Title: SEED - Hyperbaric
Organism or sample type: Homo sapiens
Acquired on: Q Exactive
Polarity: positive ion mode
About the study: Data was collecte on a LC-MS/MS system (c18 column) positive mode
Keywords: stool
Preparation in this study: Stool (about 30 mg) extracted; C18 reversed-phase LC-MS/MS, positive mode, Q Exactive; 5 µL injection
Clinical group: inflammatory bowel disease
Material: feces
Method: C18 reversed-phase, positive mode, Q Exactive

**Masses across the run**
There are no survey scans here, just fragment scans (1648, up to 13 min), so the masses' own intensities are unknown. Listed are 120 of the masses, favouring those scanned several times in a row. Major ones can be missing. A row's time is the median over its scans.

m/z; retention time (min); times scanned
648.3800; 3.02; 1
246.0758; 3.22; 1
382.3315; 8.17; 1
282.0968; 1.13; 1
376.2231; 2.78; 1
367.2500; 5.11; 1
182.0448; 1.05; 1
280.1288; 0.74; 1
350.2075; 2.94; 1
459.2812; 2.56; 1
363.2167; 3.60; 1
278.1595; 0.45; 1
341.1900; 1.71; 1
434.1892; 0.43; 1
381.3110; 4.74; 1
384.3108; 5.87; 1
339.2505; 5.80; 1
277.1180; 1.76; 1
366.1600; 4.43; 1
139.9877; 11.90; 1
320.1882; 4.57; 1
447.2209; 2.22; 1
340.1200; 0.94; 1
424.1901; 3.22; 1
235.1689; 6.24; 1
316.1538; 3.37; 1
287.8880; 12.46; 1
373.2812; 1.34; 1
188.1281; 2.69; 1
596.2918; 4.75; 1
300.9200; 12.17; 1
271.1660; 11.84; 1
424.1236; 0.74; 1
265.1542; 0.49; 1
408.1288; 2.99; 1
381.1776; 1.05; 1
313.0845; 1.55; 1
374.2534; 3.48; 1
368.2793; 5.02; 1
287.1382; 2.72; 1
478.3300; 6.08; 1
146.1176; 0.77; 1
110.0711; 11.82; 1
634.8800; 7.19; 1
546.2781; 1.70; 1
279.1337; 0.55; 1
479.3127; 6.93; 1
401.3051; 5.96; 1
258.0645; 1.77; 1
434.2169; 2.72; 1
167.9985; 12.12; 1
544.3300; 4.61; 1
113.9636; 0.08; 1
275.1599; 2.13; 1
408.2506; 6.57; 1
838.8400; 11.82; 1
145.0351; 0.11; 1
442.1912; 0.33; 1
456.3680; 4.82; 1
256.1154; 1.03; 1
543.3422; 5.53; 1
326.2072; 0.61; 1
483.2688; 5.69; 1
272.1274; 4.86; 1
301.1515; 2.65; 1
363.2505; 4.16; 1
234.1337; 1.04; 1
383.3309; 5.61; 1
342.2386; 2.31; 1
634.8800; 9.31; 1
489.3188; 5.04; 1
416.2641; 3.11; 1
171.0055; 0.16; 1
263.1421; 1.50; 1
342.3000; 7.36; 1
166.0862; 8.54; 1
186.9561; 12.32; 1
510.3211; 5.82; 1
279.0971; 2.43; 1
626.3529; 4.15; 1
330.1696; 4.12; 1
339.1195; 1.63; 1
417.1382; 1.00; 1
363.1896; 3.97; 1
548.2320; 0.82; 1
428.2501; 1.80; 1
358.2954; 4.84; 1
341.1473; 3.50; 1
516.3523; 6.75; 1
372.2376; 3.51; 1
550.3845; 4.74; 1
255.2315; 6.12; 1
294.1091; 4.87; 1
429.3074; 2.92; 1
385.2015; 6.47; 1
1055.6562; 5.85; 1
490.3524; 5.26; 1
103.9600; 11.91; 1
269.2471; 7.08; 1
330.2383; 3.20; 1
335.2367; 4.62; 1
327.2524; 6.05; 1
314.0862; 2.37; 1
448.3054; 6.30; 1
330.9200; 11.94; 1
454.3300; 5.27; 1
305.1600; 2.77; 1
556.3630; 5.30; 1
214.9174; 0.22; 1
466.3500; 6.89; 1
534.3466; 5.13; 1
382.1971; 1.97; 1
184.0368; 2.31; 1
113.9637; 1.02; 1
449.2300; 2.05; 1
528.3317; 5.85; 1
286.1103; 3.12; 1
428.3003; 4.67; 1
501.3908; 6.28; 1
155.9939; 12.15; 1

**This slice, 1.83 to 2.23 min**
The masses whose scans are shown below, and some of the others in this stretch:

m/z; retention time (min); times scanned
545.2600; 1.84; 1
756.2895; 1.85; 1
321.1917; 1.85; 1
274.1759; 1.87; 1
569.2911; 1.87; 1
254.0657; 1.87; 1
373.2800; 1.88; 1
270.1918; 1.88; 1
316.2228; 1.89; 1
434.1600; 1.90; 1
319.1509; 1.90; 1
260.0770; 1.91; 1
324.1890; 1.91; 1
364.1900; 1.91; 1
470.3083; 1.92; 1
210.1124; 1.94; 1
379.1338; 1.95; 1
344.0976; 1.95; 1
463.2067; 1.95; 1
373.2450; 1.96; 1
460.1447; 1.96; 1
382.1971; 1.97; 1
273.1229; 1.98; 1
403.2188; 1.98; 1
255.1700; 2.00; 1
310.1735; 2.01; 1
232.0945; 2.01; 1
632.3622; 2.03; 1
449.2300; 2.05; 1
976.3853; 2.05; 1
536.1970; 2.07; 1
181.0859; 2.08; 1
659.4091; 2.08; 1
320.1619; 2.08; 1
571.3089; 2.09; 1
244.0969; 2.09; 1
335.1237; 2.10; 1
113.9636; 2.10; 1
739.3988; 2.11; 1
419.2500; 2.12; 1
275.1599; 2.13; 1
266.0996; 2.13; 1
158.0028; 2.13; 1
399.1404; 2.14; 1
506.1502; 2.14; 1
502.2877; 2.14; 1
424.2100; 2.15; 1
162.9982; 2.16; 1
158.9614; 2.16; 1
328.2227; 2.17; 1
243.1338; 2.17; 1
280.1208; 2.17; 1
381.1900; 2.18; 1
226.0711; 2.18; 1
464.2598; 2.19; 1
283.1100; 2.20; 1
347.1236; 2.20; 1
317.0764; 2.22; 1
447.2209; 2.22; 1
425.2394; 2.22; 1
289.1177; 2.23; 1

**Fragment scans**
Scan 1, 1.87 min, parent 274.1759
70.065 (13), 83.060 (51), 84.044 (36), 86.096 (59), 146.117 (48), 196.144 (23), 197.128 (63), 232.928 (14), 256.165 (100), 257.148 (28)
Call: Likely formula C12H23N3O4 ([M+H]+, ion C12H24N3O4+). Class: Carboxylic acids and derivatives.
Possible structures for C12H23N3O4 [M+H]+ (probability):
COC(=O)C(CC(C)C)NC(=O)C(N)CCC(N)=O (in silico): 0.18
other: 0.82

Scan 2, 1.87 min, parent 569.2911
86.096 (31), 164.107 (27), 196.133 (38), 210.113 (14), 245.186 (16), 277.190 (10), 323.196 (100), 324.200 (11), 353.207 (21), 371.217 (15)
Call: Losses from the precursor: C12H20O10 to 245.186. Fragments with one fitting formula: 164.107 C10H14NO+, 86.096 C5H12N+.

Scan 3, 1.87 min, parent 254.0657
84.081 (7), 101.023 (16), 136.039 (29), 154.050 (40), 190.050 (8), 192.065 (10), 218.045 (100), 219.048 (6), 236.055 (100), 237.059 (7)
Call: Likely formula C11H11NO6 ([M+H]+, ion C11H12NO6+). Class: Benzene and substituted derivatives.
Possible structures for C11H11NO6 [M+H]+ (probability):
5-(3-carboxypropanoylamino)-2-hydroxybenzoic acid, O=C(O)CCC(=O)Nc1ccc(O)c(C(=O)O)c1: 0.49
4-(3-carboxypropanoylamino)-2-hydroxybenzoic acid, O=C(O)CCC(=O)Nc1ccc(C(=O)O)c(O)c1: 0.12
other: 0.39

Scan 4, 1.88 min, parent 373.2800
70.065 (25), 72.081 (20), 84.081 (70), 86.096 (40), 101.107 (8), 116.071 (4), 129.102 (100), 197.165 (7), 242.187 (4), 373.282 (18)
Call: Tentatively Lys-Ile-Leu, CCC(C)C(NC(=O)C(N)CCCCN)C(=O)NC(CC(C)C)C(=O)O or a related isomer (C18H36N4O4, [M+H]+). Class: Polypeptides.

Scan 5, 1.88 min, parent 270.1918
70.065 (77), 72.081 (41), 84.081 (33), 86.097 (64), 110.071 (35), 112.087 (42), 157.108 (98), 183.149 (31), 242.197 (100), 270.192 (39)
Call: Losses from the precursor: CO to 242.197. Tentatively CCC(C)C(NC(=O)C(N)CCCN=C(N)N)C(=O)O or a related isomer (C12H25N5O3, [M+H-H2O]+). Class: Carboxylic acids and derivatives.

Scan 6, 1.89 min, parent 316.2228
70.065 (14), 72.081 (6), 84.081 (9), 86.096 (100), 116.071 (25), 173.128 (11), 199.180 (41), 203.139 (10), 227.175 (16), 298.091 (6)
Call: Fragment formulas: 227.175 C12H23N2O2+, 199.180 C11H23N2O+, 116.071 C5H10NO2+, 86.096 C5H12N+. Likely formula C15H29N3O4 ([M+H]+, ion C15H30N3O4+).

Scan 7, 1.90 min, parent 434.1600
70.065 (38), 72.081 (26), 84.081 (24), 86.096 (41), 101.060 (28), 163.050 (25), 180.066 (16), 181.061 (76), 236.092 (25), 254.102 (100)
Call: Fragments with one fitting formula: 101.060 C5H9O2+, 86.096 C5H12N+, 84.081 C5H10N+, 72.081 C4H10N+, 70.065 C4H8N+.

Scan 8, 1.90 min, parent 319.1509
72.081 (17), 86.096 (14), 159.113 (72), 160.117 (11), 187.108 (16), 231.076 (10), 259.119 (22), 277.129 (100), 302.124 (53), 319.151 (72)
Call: Losses from the precursor: NH3 to 302.124. Tentative composition C14H19N6O3+.

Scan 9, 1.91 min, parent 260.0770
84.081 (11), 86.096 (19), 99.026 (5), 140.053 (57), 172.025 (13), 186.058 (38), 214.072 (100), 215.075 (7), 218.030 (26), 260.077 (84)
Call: Losses from the precursor: C3H6 to 218.030, CH2O2 to 214.072. Ranked ion formulas (unconfirmed): C11H18NO2S2+ 0.85. If right, neutral C11H17NO2S2, [M+H]+. Assuming C11H18NO2S2+: assigned product ions: 218.030 C8H12NO2S2+, 214.072 C10H16NS2+, 186.058 C8H12NO2S+, 172.025 C7H10NS2+, 140.053 C7H10NS+, 86.096 C5H12N+.

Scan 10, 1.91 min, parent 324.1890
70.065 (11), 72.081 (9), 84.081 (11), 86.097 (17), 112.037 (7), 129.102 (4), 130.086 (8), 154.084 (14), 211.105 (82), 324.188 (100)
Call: Likely formula C14H27N3O4 ([M+Na]+, ion C14H27N3NaO4+).

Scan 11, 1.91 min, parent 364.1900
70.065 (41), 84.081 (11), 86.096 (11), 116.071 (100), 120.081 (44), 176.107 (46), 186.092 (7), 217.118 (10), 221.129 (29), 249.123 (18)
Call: Fragments with one fitting formula: 120.081 C8H10N+, 116.071 C5H10NO2+, 86.096 C5H12N+, 84.081 C5H10N+, 70.065 C4H8N+. Ranked ion formulas (unconfirmed): C15H30N3O5S+ 0.84. If right, neutral C15H29N3O5S, [M+H]+.

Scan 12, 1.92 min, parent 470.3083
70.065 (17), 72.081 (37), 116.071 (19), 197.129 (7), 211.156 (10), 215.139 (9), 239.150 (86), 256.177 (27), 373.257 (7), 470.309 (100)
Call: Peaks explained: 256.177 C11H22N5O2+, 239.150 C11H19N4O2+, 72.081 C4H10N+. Likely formula C21H39N7O5 ([M+H]+, ion C21H40N7O5+). Class: Polypeptides.
Possible structures for C21H39N7O5 [M+H]+ (probability):
CC(C)C(N)C(=O)NC(CCCNC(=N)N)C(=O)NC(C(=O)N1CCCC1C(=O)O)C(C)C (in silico): 0.15
other: 0.85

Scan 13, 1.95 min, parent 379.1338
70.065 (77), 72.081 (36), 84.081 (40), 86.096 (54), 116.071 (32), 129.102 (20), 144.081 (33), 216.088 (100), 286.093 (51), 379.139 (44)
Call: Likely formula C15H18N6O6 ([M+H]+, ion C15H19N6O6+). A better scan would help confirm this.
Possible structures for C15H18N6O6 [M+H]+ (probability):
COC(=O)NC(C(=O)O)C(O)Cc1c(C)nc2n(C)c3nc[nH]c3c(=O)n12 (in silico): 0.14
other: 0.86

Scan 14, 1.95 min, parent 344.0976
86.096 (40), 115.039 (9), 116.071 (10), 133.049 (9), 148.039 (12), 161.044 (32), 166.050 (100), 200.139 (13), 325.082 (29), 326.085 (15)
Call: Fragments with one fitting formula: 116.071 C5H10NO2+, 115.039 C5H7O3+, 86.096 C5H12N+.

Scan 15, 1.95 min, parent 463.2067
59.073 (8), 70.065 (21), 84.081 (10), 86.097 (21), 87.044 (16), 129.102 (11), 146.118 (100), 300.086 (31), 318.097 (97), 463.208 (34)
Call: Fragments with one fitting formula: 146.118 C7H16NO2+, 129.102 C6H13N2O+, 87.044 C4H7O2+, 86.097 C5H12N+, 70.065 C4H8N+. Ranked ion formulas (unconfirmed): C23H31N2O8+ 0.54. If right, neutral C23H30N2O8, [M+H]+.

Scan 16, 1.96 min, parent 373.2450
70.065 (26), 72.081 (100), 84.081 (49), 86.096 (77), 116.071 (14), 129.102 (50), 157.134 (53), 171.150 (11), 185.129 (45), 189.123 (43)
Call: Tentatively CCC(C)C(NC(=O)C(C)NC(=O)C(N)C(C)C)C(=O)NC(C)C(=O)O or a related isomer (C17H32N4O5, [M+H]+). Class: Polypeptides.

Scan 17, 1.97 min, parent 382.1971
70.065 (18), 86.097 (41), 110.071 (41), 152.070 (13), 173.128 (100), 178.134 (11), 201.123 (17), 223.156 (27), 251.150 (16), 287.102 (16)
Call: Likely formula C18H27N3O6 ([M+H]+, ion C18H28N3O6+). Class: Polypeptides.

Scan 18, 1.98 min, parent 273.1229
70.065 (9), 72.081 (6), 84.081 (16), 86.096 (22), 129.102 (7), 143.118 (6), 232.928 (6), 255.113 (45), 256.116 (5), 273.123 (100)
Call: Losses from the precursor: H2O to 255.113. Tentative composition C15H17N2O3+. The call may need more than this one scan.

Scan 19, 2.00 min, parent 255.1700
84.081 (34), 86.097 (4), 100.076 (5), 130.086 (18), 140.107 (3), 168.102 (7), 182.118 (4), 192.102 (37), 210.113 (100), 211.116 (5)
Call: Losses from the precursor: C2H7N to 210.113. Likely formula C13H22N2O3 ([M+H]+, ion C13H23N2O3+).

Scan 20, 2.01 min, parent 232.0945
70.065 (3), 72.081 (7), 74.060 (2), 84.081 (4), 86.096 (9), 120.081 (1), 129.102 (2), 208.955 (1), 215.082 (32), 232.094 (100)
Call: Tentative composition C11H15NNaO3+. Another ion of the same compound would help confirm this.

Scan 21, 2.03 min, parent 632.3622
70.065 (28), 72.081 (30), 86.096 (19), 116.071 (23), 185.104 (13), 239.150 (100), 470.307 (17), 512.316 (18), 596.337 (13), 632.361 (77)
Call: Fragment formulas: 239.150 C11H19N4O2+, 72.081 C4H10N+. Likely formula C27H49N7O10 ([M+H]+, ion C27H50N7O10+).

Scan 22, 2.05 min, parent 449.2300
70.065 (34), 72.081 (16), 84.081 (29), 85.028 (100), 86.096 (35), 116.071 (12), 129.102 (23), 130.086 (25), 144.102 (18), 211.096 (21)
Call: Fragments with one fitting formula: 130.086 C6H12NO2+, 86.096 C5H12N+, 85.028 C4H5O2+, 84.081 C5H10N+, 70.065 C4H8N+. Ranked ion formulas (unconfirmed): C20H37N2O7S+ 0.15.

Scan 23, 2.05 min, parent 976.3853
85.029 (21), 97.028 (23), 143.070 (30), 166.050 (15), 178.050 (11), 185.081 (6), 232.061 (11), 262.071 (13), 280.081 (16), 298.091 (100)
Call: Fragments with one fitting formula: 143.070 C7H11O3+, 97.028 C5H5O2+, 85.029 C4H5O2+.

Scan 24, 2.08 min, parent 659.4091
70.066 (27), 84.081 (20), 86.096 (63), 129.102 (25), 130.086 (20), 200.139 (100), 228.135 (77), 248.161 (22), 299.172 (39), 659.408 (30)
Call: Fragments with one fitting formula: 130.086 C6H12NO2+, 129.102 C6H13N2O+, 86.096 C5H12N+, 84.081 C5H10N+, 70.066 C4H8N+.

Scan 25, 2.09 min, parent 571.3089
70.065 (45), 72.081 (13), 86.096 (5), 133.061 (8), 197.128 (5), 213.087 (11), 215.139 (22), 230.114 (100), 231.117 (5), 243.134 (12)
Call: Fragments with one fitting formula: 72.081 C4H10N+, 70.065 C4H8N+.

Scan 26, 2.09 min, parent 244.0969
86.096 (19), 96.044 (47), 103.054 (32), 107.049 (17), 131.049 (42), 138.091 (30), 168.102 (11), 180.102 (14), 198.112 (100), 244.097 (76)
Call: Assigned product ions: 131.049 C9H7O+, 107.049 C7H7O+, 103.054 C8H7+, 96.044 C5H6NO+. Tentative composition C14H14NO3+.

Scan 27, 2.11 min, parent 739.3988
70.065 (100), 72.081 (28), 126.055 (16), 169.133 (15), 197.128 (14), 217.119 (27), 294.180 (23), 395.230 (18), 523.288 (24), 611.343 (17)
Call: Fragments with one fitting formula: 169.133 C9H17N2O+, 126.055 C6H8NO2+, 72.081 C4H10N+, 70.065 C4H8N+.

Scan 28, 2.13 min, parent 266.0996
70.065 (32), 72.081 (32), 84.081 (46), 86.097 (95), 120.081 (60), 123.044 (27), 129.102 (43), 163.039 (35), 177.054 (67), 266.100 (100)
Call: Fragments with one fitting formula: 129.102 C6H13N2O+, 120.081 C8H10N+, 86.097 C5H12N+, 84.081 C5H10N+, 70.065 C4H8N+.

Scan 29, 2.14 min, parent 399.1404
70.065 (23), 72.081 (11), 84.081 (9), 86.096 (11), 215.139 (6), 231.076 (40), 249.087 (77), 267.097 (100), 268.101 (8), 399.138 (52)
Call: Fragments with one fitting formula: 86.096 C5H12N+, 84.081 C5H10N+, 72.081 C4H10N+, 70.065 C4H8N+. Ranked ion formulas (unconfirmed): C17H23N2O9+ 0.58. If right, neutral C17H22N2O9, [M+H]+.

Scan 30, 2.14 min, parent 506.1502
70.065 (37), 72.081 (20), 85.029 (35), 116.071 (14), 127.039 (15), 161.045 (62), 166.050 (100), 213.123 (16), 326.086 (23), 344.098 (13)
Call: Losses from the precursor: C6H10O5 to 344.098, C6H12O6 to 326.086. Fragments with one fitting formula: 161.045 C6H9O5+, 127.039 C6H7O3+, 85.029 C4H5O2+, 72.081 C4H10N+, 70.065 C4H8N+.

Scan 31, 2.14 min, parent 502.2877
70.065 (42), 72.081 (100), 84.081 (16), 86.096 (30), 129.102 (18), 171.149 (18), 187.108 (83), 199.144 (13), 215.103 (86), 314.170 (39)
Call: Fragments with one fitting formula: 171.149 C9H19N2O+, 129.102 C6H13N2O+, 86.096 C5H12N+, 72.081 C4H10N+, 70.065 C4H8N+. Ranked ion formulas (unconfirmed): C25H41N3NaO6+ 0.12.

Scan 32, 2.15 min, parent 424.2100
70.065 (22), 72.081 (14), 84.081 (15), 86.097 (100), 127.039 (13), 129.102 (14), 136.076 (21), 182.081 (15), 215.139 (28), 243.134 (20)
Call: Tentatively Glu-Leu-Tyr, CC(C)CC(NC(=O)C(N)CCC(=O)O)C(=O)NC(Cc1ccc(O)cc1)C(=O)O or a related isomer (C20H29N3O7, [M+H]+). Class: Polypeptides.
Possible structures for C20H29N3O7 [M+H]+ (probability):
Glu-Leu-Tyr, CC(C)CC(NC(=O)C(N)CCC(=O)O)C(=O)NC(Cc1ccc(O)cc1)C(=O)O: 0.07
Leu-Glu-Tyr, CC(C)CC(N)C(=O)NC(CCC(=O)O)C(=O)NC(Cc1ccc(O)cc1)C(=O)O: 0.05
Glu-Ile-Tyr, CCC(C)C(NC(=O)C(N)CCC(=O)O)C(=O)NC(Cc1ccc(O)cc1)C(=O)O: 0.04
Ile-Glu-Tyr, CCC(C)C(N)C(=O)NC(CCC(=O)O)C(=O)NC(Cc1ccc(O)cc1)C(=O)O: 0.03
other: 0.81

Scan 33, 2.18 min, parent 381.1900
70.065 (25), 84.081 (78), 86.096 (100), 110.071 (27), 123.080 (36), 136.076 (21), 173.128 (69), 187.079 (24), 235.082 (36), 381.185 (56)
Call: Fragments with one fitting formula: 173.128 C8H17N2O2+, 123.080 C8H11O+, 110.071 C5H8N3+, 86.096 C5H12N+, 84.081 C5H10N+.

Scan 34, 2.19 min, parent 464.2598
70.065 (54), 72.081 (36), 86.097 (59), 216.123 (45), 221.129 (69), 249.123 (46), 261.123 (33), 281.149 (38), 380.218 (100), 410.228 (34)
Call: Losses from the precursor: 3 H2O to 410.228. Fragments with one fitting formula: 86.097 C5H12N+, 72.081 C4H10N+, 70.065 C4H8N+. Ranked ion formulas (unconfirmed): C20H38N3O9+ 0.12.

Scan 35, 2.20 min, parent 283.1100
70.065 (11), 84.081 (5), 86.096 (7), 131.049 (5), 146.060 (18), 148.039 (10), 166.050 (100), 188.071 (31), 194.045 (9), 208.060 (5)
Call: Fragments with one fitting formula: 86.096 C5H12N+, 84.081 C5H10N+, 70.065 C4H8N+. Ranked ion formulas (unconfirmed): C13H19N2O3S+ 0.14.

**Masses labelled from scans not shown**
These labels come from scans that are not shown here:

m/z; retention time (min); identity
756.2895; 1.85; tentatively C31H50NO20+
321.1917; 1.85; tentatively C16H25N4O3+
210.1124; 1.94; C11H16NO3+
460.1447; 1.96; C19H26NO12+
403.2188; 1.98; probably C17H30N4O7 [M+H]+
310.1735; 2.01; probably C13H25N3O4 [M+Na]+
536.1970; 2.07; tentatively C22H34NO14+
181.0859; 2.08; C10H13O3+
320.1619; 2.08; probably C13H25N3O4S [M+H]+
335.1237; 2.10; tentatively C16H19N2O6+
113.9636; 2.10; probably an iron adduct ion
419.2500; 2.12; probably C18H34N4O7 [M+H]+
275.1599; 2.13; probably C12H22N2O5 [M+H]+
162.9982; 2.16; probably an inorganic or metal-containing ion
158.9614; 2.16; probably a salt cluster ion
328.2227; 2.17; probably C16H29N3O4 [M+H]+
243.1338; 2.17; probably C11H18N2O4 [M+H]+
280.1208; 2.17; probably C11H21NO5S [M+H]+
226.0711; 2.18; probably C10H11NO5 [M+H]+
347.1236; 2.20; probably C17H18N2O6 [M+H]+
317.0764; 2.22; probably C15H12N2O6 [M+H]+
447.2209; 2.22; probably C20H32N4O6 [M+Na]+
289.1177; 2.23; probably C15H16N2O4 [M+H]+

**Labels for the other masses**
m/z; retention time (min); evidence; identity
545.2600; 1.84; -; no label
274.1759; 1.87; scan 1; probably C12H23N3O4 [M+H]+
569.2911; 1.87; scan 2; no label
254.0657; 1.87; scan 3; probably C11H11NO6 [M+H]+
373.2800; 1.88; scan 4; tentatively Lys-Ile-Leu or an isomer, C18H36N4O4 [M+H]+
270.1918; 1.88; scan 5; tentatively CCC(C)C(NC(=O)C(N)CCCN=C(N)N)C(=O)O or an isomer, C12H25N5O3 [M+H-H2O]+
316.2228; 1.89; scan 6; probably C15H29N3O4 [M+H]+
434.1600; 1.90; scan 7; no label
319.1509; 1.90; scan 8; tentatively C14H19N6O3+
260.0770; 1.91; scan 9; no label
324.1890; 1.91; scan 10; probably C14H27N3O4 [M+Na]+
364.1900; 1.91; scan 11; no label
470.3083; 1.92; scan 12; probably C21H39N7O5 [M+H]+
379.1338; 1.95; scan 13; probably C15H18N6O6 [M+H]+
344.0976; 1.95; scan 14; no label
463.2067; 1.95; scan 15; no label
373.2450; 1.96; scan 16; tentatively CCC(C)C(NC(=O)C(C)NC(=O)C(N)C(C)C)C(=O)NC(C)C(=O)O or an isomer, C17H32N4O5 [M+H]+
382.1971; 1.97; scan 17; probably C18H27N3O6 [M+H]+
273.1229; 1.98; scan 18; tentatively C15H17N2O3+
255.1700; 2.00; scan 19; probably C13H22N2O3 [M+H]+
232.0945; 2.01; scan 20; tentatively C11H15NNaO3+
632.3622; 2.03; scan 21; probably C27H49N7O10 [M+H]+
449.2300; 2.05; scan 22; no label
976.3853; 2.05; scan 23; no label
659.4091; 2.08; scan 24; no label
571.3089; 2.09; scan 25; no label
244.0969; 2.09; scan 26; tentatively C14H14NO3+
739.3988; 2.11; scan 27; no label
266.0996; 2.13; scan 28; no label
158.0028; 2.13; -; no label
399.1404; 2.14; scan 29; no label
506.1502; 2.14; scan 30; no label
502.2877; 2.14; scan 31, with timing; probably [2M+NH4]+ of the molecule that gives 243.1338 (C11H18N2O4)
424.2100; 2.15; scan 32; tentatively Glu-Leu-Tyr or an isomer, C20H29N3O7 [M+H]+
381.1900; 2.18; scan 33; no label
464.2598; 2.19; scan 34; no label
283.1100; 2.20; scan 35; no label
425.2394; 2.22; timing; probably [M+H]+ of the molecule that gives 447.2209 (C20H32N4O6)

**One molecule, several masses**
- At 2.17 min, 2 masses probably come from one molecule, C11H18N2O4: 243.1338 [M+H]+ and 502.2877 [2M+NH4]+.
- At 2.22 min, 2 masses probably come from one molecule, C20H32N4O6: 447.2209 [M+Na]+ and 425.2394 [M+H]+.